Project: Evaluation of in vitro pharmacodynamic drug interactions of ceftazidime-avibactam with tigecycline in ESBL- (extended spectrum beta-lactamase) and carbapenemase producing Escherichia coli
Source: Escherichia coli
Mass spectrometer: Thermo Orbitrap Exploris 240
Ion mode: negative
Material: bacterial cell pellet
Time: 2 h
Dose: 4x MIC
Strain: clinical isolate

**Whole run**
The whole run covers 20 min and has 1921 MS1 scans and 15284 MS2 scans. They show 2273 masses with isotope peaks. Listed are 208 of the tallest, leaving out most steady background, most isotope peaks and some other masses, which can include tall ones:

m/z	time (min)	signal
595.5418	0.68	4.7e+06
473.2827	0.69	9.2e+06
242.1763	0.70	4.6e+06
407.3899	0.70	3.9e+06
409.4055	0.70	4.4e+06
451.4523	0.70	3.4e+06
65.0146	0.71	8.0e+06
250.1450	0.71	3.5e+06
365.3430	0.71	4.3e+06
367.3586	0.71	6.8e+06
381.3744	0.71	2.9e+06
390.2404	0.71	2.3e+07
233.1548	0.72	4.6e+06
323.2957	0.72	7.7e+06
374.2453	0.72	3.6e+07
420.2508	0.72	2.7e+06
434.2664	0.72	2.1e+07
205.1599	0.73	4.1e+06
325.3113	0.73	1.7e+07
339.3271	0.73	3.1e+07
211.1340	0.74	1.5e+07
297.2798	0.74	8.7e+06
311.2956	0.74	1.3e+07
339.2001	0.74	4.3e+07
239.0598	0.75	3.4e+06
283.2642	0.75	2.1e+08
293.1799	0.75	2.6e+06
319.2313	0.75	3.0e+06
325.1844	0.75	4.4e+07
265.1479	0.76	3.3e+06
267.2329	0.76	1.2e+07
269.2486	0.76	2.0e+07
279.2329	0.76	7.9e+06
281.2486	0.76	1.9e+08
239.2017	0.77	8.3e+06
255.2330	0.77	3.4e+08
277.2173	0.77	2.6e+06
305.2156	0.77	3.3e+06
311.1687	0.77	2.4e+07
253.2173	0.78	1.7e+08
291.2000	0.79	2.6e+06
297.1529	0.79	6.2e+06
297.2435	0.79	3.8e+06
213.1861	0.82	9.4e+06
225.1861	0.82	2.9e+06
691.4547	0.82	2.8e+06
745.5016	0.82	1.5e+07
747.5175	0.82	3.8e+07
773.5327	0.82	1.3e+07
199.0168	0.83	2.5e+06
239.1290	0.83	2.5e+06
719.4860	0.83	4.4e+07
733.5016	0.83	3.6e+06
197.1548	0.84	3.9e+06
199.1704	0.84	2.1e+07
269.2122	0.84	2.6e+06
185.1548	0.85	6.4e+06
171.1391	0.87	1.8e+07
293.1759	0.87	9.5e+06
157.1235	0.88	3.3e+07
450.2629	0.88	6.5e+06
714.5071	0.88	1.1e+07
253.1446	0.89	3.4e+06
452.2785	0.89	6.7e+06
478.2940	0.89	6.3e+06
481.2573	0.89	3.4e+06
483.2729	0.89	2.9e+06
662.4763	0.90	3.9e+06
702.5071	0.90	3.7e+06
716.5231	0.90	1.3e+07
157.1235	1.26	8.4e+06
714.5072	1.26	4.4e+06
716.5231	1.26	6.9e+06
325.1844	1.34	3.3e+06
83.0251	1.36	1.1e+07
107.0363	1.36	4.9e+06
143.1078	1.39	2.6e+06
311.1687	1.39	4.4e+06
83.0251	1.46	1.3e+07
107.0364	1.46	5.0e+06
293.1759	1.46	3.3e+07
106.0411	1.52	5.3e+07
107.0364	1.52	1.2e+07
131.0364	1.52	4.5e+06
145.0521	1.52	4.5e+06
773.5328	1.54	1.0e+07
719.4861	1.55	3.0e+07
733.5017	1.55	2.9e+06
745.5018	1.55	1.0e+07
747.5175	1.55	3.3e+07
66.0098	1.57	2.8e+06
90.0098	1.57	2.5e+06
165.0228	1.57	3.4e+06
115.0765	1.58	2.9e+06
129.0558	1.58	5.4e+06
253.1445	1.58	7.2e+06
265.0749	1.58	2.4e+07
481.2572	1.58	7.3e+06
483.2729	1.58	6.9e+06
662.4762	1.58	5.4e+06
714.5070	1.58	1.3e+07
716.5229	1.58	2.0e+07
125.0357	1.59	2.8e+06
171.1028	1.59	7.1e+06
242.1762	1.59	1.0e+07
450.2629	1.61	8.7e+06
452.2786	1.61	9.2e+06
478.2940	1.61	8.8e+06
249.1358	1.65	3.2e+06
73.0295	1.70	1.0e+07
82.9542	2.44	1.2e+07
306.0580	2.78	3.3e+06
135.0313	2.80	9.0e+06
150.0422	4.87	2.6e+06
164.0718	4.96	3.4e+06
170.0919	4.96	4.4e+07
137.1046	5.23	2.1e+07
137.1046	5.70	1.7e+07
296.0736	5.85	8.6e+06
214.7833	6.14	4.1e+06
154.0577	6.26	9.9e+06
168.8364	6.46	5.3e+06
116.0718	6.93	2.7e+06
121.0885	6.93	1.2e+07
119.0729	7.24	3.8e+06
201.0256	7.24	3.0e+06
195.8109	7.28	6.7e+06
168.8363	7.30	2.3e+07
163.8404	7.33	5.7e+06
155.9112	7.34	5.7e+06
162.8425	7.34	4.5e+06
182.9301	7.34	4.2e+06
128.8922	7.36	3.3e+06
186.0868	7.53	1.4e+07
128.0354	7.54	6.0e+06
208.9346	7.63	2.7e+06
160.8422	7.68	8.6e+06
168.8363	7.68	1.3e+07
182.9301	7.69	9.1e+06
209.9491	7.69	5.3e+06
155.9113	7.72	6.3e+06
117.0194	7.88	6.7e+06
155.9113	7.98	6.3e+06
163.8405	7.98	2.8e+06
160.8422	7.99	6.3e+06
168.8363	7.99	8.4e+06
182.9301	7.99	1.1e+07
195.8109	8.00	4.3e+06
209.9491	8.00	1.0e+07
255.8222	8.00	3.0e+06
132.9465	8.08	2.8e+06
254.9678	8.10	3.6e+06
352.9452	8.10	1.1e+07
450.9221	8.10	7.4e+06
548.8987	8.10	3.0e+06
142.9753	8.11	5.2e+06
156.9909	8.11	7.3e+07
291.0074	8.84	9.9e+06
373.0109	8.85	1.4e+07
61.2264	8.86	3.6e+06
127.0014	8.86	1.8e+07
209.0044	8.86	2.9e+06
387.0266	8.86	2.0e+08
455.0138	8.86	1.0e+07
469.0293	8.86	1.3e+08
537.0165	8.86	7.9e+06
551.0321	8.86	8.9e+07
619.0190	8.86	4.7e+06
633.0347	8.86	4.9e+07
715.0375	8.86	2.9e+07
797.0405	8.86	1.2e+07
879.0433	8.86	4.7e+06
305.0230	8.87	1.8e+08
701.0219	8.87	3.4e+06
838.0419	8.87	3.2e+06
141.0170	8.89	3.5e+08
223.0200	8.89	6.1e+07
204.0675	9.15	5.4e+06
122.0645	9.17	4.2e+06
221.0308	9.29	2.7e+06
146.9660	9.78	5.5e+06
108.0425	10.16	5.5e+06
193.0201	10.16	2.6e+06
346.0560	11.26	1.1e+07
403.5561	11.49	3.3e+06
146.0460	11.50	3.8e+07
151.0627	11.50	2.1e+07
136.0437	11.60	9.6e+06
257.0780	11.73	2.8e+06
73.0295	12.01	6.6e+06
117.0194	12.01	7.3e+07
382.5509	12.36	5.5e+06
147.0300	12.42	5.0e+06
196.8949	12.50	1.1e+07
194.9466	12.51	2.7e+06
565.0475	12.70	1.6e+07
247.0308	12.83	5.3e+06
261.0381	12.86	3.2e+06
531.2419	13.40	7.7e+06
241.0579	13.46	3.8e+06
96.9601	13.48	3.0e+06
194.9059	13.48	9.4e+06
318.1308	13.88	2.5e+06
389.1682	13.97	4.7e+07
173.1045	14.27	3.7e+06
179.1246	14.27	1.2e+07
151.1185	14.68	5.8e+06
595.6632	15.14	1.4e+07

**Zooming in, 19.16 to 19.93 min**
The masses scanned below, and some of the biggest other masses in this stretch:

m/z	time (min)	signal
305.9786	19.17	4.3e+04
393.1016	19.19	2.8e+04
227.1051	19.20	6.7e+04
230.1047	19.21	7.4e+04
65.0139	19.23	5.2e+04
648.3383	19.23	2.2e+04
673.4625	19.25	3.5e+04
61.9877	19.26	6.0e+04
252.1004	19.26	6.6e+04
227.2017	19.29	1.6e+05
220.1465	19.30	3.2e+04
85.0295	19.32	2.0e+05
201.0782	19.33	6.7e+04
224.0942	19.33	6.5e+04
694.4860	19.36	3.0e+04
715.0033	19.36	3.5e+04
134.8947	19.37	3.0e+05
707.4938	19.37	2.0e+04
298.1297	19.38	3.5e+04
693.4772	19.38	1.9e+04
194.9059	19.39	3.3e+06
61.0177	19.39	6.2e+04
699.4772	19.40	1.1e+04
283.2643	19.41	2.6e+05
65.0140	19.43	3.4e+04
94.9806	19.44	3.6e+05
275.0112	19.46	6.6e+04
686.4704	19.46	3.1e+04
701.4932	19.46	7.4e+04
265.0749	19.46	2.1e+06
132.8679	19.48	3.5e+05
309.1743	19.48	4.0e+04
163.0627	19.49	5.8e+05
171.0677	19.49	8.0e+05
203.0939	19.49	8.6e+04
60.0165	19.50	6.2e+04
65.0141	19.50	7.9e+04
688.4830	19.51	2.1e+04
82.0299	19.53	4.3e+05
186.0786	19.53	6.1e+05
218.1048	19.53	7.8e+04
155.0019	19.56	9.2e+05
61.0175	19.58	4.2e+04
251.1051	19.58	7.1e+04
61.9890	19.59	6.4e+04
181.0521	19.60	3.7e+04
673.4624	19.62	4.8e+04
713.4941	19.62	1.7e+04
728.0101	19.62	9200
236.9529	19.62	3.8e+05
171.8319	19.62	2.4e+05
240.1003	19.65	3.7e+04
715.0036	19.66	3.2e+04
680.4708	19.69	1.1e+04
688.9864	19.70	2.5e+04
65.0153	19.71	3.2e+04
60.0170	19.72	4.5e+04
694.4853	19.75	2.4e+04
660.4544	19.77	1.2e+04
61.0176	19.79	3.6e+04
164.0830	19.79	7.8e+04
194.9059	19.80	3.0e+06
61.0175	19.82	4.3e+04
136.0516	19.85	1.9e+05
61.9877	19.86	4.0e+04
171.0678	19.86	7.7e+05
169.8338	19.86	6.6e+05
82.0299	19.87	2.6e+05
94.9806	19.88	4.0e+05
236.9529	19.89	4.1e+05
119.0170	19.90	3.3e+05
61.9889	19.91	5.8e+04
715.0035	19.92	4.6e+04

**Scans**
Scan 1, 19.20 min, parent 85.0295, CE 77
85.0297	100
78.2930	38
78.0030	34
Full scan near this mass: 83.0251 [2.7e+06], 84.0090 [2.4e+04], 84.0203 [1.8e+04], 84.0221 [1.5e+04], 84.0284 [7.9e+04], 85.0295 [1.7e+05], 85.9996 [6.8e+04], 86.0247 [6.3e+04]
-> Ion formula probably C4H5O2-. A better scan would help confirm this.

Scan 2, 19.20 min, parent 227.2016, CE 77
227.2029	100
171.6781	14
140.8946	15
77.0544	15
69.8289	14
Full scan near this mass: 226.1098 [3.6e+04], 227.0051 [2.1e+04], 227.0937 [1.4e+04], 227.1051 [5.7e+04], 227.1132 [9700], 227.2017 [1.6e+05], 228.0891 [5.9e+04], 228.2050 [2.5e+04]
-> The ion is C14H27O2-. A better scan would help confirm this.

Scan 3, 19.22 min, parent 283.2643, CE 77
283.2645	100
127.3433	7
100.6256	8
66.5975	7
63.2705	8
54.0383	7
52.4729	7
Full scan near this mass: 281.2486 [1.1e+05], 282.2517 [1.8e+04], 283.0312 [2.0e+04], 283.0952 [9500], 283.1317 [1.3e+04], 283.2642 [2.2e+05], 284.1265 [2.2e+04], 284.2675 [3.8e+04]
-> The ion is C18H35O2-. A better scan would help confirm this.

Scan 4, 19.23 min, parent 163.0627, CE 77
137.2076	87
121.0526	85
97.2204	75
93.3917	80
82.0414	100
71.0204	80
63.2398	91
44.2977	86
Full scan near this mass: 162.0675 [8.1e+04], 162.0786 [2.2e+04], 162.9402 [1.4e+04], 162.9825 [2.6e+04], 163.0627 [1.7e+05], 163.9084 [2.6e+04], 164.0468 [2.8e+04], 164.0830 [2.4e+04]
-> Ion formula probably C7H7N4O-. Much of the strong signal is not assigned to this ion.

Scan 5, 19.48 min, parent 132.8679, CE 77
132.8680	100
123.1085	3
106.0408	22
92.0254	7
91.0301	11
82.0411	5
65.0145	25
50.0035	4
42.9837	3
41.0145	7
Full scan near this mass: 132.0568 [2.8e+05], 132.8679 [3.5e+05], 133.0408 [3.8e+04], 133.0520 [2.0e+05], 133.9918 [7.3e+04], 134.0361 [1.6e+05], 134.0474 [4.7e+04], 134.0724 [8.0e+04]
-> Unknown.

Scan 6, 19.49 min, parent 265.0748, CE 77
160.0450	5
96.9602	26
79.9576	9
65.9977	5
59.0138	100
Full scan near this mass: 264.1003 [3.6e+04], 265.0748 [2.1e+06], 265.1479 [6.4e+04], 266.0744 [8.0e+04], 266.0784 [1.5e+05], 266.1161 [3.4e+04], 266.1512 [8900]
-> The ion is C10H17O6S-. A better scan would help confirm this.
Peaks:
59.0138 = C2H3O2-
96.9602 = HO4S- (C10H16O2 lost)

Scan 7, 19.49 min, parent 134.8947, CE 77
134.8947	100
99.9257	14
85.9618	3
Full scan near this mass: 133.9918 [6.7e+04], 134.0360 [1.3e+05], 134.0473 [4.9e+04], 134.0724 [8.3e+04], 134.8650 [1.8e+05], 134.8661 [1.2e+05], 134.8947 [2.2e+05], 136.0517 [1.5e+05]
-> Likely inorganic or metal-containing ion. A better scan would help confirm this. The spectrum may be mixed.

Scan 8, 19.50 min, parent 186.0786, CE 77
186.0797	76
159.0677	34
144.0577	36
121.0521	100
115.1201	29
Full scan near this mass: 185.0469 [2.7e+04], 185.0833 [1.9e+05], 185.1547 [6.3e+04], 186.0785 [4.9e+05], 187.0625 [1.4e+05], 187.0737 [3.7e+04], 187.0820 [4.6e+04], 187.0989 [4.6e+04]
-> C9H8N5-; most likely C9H9N5 as [M-H]-. No structure assigned.
Structure candidates for C9H9N5 [M-H]-, most likely first:
Cc1cc(N)n2nc(C)c(C#N)c2n1 (0.07)
4,9-dihydro-1H-imidazo[4,5-g]quinazolin-8-amine, Nc1ncnc2c1Cc1[nH]cnc1C2 (0.04)
none of these (0.89)
Peaks:
121.0521 = C5H5N4- (C4H3N lost)
144.0577 = C8H6N3- (CH2N2 lost)
159.0677 = C8H7N4- (HCN lost)
186.0797 = C9H8N5- (precursor)

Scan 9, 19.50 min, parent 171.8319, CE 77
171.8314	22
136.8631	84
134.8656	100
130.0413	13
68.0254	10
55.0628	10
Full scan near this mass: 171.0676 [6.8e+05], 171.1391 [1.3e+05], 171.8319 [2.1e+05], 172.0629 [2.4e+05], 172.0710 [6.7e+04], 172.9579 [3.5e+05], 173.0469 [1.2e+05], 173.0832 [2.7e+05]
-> Likely inorganic or metal-containing ion. A better scan would help confirm this. The spectrum may be mixed.

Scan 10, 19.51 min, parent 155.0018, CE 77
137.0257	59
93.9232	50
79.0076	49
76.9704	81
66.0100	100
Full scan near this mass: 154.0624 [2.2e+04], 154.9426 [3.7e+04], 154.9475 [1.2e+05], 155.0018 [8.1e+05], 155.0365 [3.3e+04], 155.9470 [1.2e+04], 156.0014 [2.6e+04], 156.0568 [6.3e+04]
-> Ion formula probably C3H7O5S-. A better scan would help confirm this.

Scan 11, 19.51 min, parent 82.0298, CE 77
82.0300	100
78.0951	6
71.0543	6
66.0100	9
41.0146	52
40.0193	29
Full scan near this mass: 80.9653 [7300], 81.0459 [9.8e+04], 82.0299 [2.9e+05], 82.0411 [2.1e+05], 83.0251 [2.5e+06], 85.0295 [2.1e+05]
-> Ion formula probably C4H4NO-. A better scan would help confirm this.

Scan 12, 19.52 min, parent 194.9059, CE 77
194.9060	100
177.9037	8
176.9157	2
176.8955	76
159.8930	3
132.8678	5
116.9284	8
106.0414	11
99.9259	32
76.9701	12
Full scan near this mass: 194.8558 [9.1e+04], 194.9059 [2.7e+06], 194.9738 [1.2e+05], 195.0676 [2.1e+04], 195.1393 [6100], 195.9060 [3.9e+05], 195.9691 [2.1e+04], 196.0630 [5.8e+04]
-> Likely inorganic or metal-containing ion.

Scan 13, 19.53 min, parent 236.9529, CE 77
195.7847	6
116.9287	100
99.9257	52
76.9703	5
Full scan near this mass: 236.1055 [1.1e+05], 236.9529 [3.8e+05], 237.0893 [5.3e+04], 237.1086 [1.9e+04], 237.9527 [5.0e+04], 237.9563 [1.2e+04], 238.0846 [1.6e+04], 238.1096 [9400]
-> Likely inorganic or metal-containing ion. A better scan would help confirm this.

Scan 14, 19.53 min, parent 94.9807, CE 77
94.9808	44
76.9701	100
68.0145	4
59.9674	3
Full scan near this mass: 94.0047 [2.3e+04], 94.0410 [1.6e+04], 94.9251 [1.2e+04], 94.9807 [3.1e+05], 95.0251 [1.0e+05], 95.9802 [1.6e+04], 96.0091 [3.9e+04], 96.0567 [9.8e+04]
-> The ion is CH3O3S-. A better scan would help confirm this.
Structure candidates for CH4O3S [M-H]-, most likely first:
Methanesulfonic acid, CS(=O)(=O)O (0.10)
C=S(=O)(O)O (0.03)
none of these (0.87)
Peaks:
76.9701 = CHO2S- (H2O lost)
94.9808 = CH3O3S- (precursor)

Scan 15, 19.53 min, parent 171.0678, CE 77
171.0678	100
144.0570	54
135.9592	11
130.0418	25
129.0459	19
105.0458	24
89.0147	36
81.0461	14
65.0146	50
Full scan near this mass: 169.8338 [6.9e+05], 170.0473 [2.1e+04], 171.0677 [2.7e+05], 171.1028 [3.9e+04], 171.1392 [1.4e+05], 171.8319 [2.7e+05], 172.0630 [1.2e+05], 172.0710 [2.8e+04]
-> The ion is C9H7N4-. A better scan would help confirm this.
Peaks:
65.0146 = C3HN2- (C6H6N2 lost)
105.0458 = C6H5N2- (C3H2N2 lost)
129.0459 = C8H5N2- (CH2N2 lost)
130.0418 = C7H4N3- (C2H3N lost)
144.0570 = C8H6N3- (HCN lost)
171.0678 = C9H7N4- (precursor)

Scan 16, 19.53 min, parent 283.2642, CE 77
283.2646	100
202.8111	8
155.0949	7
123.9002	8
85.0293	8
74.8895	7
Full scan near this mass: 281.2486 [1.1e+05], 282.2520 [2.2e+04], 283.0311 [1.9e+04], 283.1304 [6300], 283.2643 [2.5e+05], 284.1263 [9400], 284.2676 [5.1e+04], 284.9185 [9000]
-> Ion formula probably C18H35O2-.

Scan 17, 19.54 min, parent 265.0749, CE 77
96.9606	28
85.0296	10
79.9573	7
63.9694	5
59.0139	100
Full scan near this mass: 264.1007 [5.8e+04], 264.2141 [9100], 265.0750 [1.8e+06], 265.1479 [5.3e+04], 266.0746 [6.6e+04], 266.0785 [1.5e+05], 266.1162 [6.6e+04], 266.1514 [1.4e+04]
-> The ion is C10H17O6S-. A better scan would help confirm this.
Peaks:
59.0139 = C2H3O2-
85.0296 = C4H5O2- (C6H12O4S lost)
96.9606 = HO4S- (C10H16O2 lost)

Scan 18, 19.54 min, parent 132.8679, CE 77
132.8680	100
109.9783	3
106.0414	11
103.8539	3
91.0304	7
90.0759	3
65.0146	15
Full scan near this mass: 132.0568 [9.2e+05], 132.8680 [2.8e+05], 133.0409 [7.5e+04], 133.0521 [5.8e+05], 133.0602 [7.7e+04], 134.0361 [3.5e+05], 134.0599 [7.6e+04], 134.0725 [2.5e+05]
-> No annotation. The spectrum may be mixed.

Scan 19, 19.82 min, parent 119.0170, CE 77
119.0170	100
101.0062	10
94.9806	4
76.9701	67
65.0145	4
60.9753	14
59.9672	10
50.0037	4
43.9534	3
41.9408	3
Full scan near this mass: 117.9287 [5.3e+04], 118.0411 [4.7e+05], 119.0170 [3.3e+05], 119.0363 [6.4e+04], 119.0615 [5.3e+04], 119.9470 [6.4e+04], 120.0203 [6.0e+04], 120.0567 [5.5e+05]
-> Mass differences fit H2O to 101.0062, C3H6 to 76.9701.

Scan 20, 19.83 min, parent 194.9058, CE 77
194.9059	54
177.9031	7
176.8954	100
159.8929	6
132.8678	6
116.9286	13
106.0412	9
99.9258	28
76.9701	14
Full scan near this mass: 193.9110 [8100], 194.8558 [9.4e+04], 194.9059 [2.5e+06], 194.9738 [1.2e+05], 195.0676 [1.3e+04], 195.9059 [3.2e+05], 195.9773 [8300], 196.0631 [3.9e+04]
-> Likely inorganic or metal-containing ion.

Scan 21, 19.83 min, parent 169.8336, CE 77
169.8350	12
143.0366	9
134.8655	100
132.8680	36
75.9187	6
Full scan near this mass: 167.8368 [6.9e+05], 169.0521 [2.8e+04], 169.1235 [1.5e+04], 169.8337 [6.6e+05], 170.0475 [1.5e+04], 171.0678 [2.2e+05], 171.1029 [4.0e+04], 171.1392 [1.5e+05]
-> Likely inorganic or metal-containing ion. A better scan would help confirm this.

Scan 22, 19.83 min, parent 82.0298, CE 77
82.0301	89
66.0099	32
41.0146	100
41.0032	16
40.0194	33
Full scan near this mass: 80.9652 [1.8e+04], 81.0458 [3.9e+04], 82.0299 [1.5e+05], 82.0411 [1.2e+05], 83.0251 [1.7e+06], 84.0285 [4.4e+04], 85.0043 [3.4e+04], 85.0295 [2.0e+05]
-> The ion is C4H4NO-. May be an in-source fragment.

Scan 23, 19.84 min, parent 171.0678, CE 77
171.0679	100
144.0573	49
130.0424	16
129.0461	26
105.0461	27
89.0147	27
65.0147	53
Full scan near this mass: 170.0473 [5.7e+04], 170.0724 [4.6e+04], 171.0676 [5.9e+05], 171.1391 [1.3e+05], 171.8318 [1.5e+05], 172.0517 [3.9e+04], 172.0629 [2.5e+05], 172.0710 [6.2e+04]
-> The ion is C9H7N4-. A better scan would help confirm this.
Peaks:
65.0147 = C3HN2- (C6H6N2 lost)
105.0461 = C6H5N2- (C3H2N2 lost)
129.0461 = C8H5N2- (CH2N2 lost)
144.0573 = C8H6N3- (HCN lost)
171.0679 = C9H7N4- (precursor)

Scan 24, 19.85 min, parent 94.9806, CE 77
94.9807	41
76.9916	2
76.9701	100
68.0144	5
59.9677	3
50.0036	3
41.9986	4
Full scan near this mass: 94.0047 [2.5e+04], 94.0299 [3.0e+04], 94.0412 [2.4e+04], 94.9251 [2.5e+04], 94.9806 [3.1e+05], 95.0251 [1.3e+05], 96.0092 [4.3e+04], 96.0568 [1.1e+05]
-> The ion is CH3O3S-. A better scan would help confirm this.
Structure candidates for CH4O3S [M-H]-, most likely first:
Methanesulfonic acid, CS(=O)(=O)O (0.22)
C=S(=O)(O)O (0.05)
none of these (0.73)
Peaks:
76.9701 = CHO2S- (H2O lost)
94.9807 = CH3O3S- (precursor)

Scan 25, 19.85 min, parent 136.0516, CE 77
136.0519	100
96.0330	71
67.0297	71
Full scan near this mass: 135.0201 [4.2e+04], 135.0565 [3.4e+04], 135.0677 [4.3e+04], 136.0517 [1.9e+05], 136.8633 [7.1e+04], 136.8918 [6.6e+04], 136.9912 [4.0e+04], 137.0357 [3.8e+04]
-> C6H6N3O-; most likely C6H7N3O as [M-H]-. No structure assigned. A better scan would help confirm this.
Structure candidates for C6H7N3O [M-H]-, most likely first:
N-(2,2-dicyanoethyl)acetamide, CC(=O)NCC(C#N)C#N (0.06)
5-amino-3-ethyl-1,2-oxazole-4-carbonitrile, CCc1noc(N)c1C#N (0.03)
ethyl 2,2-dicyanoethanimidate, CCOC(=N)C(C#N)C#N (0.03)
none of these (0.88)
Peaks:
67.0297 = C3H3N2- (C3H3NO lost)
96.0330 = C4H4N2O-•
136.0519 = C6H6N3O- (precursor)

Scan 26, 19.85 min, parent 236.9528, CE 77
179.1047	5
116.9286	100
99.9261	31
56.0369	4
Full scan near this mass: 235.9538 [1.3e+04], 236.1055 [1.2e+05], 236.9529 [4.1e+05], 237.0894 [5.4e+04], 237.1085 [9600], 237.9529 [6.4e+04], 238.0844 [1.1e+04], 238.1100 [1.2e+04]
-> Likely inorganic or metal-containing ion.

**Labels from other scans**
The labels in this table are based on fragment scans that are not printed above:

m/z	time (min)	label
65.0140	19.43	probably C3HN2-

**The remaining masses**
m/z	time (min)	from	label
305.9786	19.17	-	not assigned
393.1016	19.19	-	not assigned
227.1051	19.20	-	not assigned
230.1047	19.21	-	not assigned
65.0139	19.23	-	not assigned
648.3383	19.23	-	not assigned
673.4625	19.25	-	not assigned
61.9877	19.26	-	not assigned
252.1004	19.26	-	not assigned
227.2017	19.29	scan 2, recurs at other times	probably C14H27O2- (perhaps background, or a peak's tail)
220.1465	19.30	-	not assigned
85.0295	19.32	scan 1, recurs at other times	tentatively C4H5O2- (perhaps background, or a peak's tail)
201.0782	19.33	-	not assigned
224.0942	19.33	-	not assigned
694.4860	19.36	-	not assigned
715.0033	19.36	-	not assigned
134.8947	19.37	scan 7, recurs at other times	probably an inorganic or metal-containing ion (perhaps background, or a peak's tail)
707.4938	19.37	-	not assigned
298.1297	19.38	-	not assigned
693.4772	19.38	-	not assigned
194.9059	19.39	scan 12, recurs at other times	probably an inorganic or metal-containing ion (perhaps background, or a peak's tail)
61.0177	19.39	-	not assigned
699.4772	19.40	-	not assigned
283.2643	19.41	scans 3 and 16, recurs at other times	probably C18H35O2- (perhaps background, or a peak's tail)
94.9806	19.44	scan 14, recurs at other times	probably CH3O3S- (perhaps background, or a peak's tail)
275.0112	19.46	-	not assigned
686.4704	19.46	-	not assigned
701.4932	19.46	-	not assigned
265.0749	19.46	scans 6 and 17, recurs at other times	probably C10H17O6S- (perhaps background, or a peak's tail)
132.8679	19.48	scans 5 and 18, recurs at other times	not assigned (perhaps background, or a peak's tail)
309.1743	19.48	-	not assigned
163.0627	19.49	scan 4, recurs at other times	tentatively C7H7N4O- (the spectrum may be mixed) (perhaps background, or a peak's tail)
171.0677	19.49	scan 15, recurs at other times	probably C9H7N4- (perhaps background, or a peak's tail)
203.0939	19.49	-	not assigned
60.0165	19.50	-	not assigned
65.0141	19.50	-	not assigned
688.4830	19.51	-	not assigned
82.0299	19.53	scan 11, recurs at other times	tentatively C4H4NO- (perhaps background, or a peak's tail)
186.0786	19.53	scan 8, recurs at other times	probably C9H9N5 [M-H]- (perhaps background, or a peak's tail)
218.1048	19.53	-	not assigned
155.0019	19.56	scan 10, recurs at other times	tentatively C3H7O5S- (perhaps background, or a peak's tail)
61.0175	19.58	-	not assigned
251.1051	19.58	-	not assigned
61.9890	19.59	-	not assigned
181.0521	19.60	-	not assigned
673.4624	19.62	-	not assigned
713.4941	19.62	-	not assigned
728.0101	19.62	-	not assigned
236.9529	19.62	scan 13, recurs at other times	probably an inorganic or metal-containing ion (perhaps background, or a peak's tail)
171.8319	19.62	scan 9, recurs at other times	probably an inorganic or metal-containing ion (perhaps background, or a peak's tail)
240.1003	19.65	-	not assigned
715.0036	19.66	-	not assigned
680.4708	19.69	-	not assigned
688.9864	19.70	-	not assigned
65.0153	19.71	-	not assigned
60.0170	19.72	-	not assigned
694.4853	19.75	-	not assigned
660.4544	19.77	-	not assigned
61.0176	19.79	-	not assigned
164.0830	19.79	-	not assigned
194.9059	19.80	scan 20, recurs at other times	probably an inorganic or metal-containing ion (perhaps background, or a peak's tail)
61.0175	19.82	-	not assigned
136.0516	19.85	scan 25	probably C6H7N3O [M-H]-
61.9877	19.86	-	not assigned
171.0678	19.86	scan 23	probably C9H7N4-
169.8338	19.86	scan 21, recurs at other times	probably an inorganic or metal-containing ion (perhaps background, or a peak's tail)
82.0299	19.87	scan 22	probably C4H4NO-
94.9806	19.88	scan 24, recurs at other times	probably CH3O3S- (perhaps background, or a peak's tail)
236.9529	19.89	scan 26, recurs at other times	probably an inorganic or metal-containing ion (perhaps background, or a peak's tail)
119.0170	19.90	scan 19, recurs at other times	not assigned (perhaps background, or a peak's tail)
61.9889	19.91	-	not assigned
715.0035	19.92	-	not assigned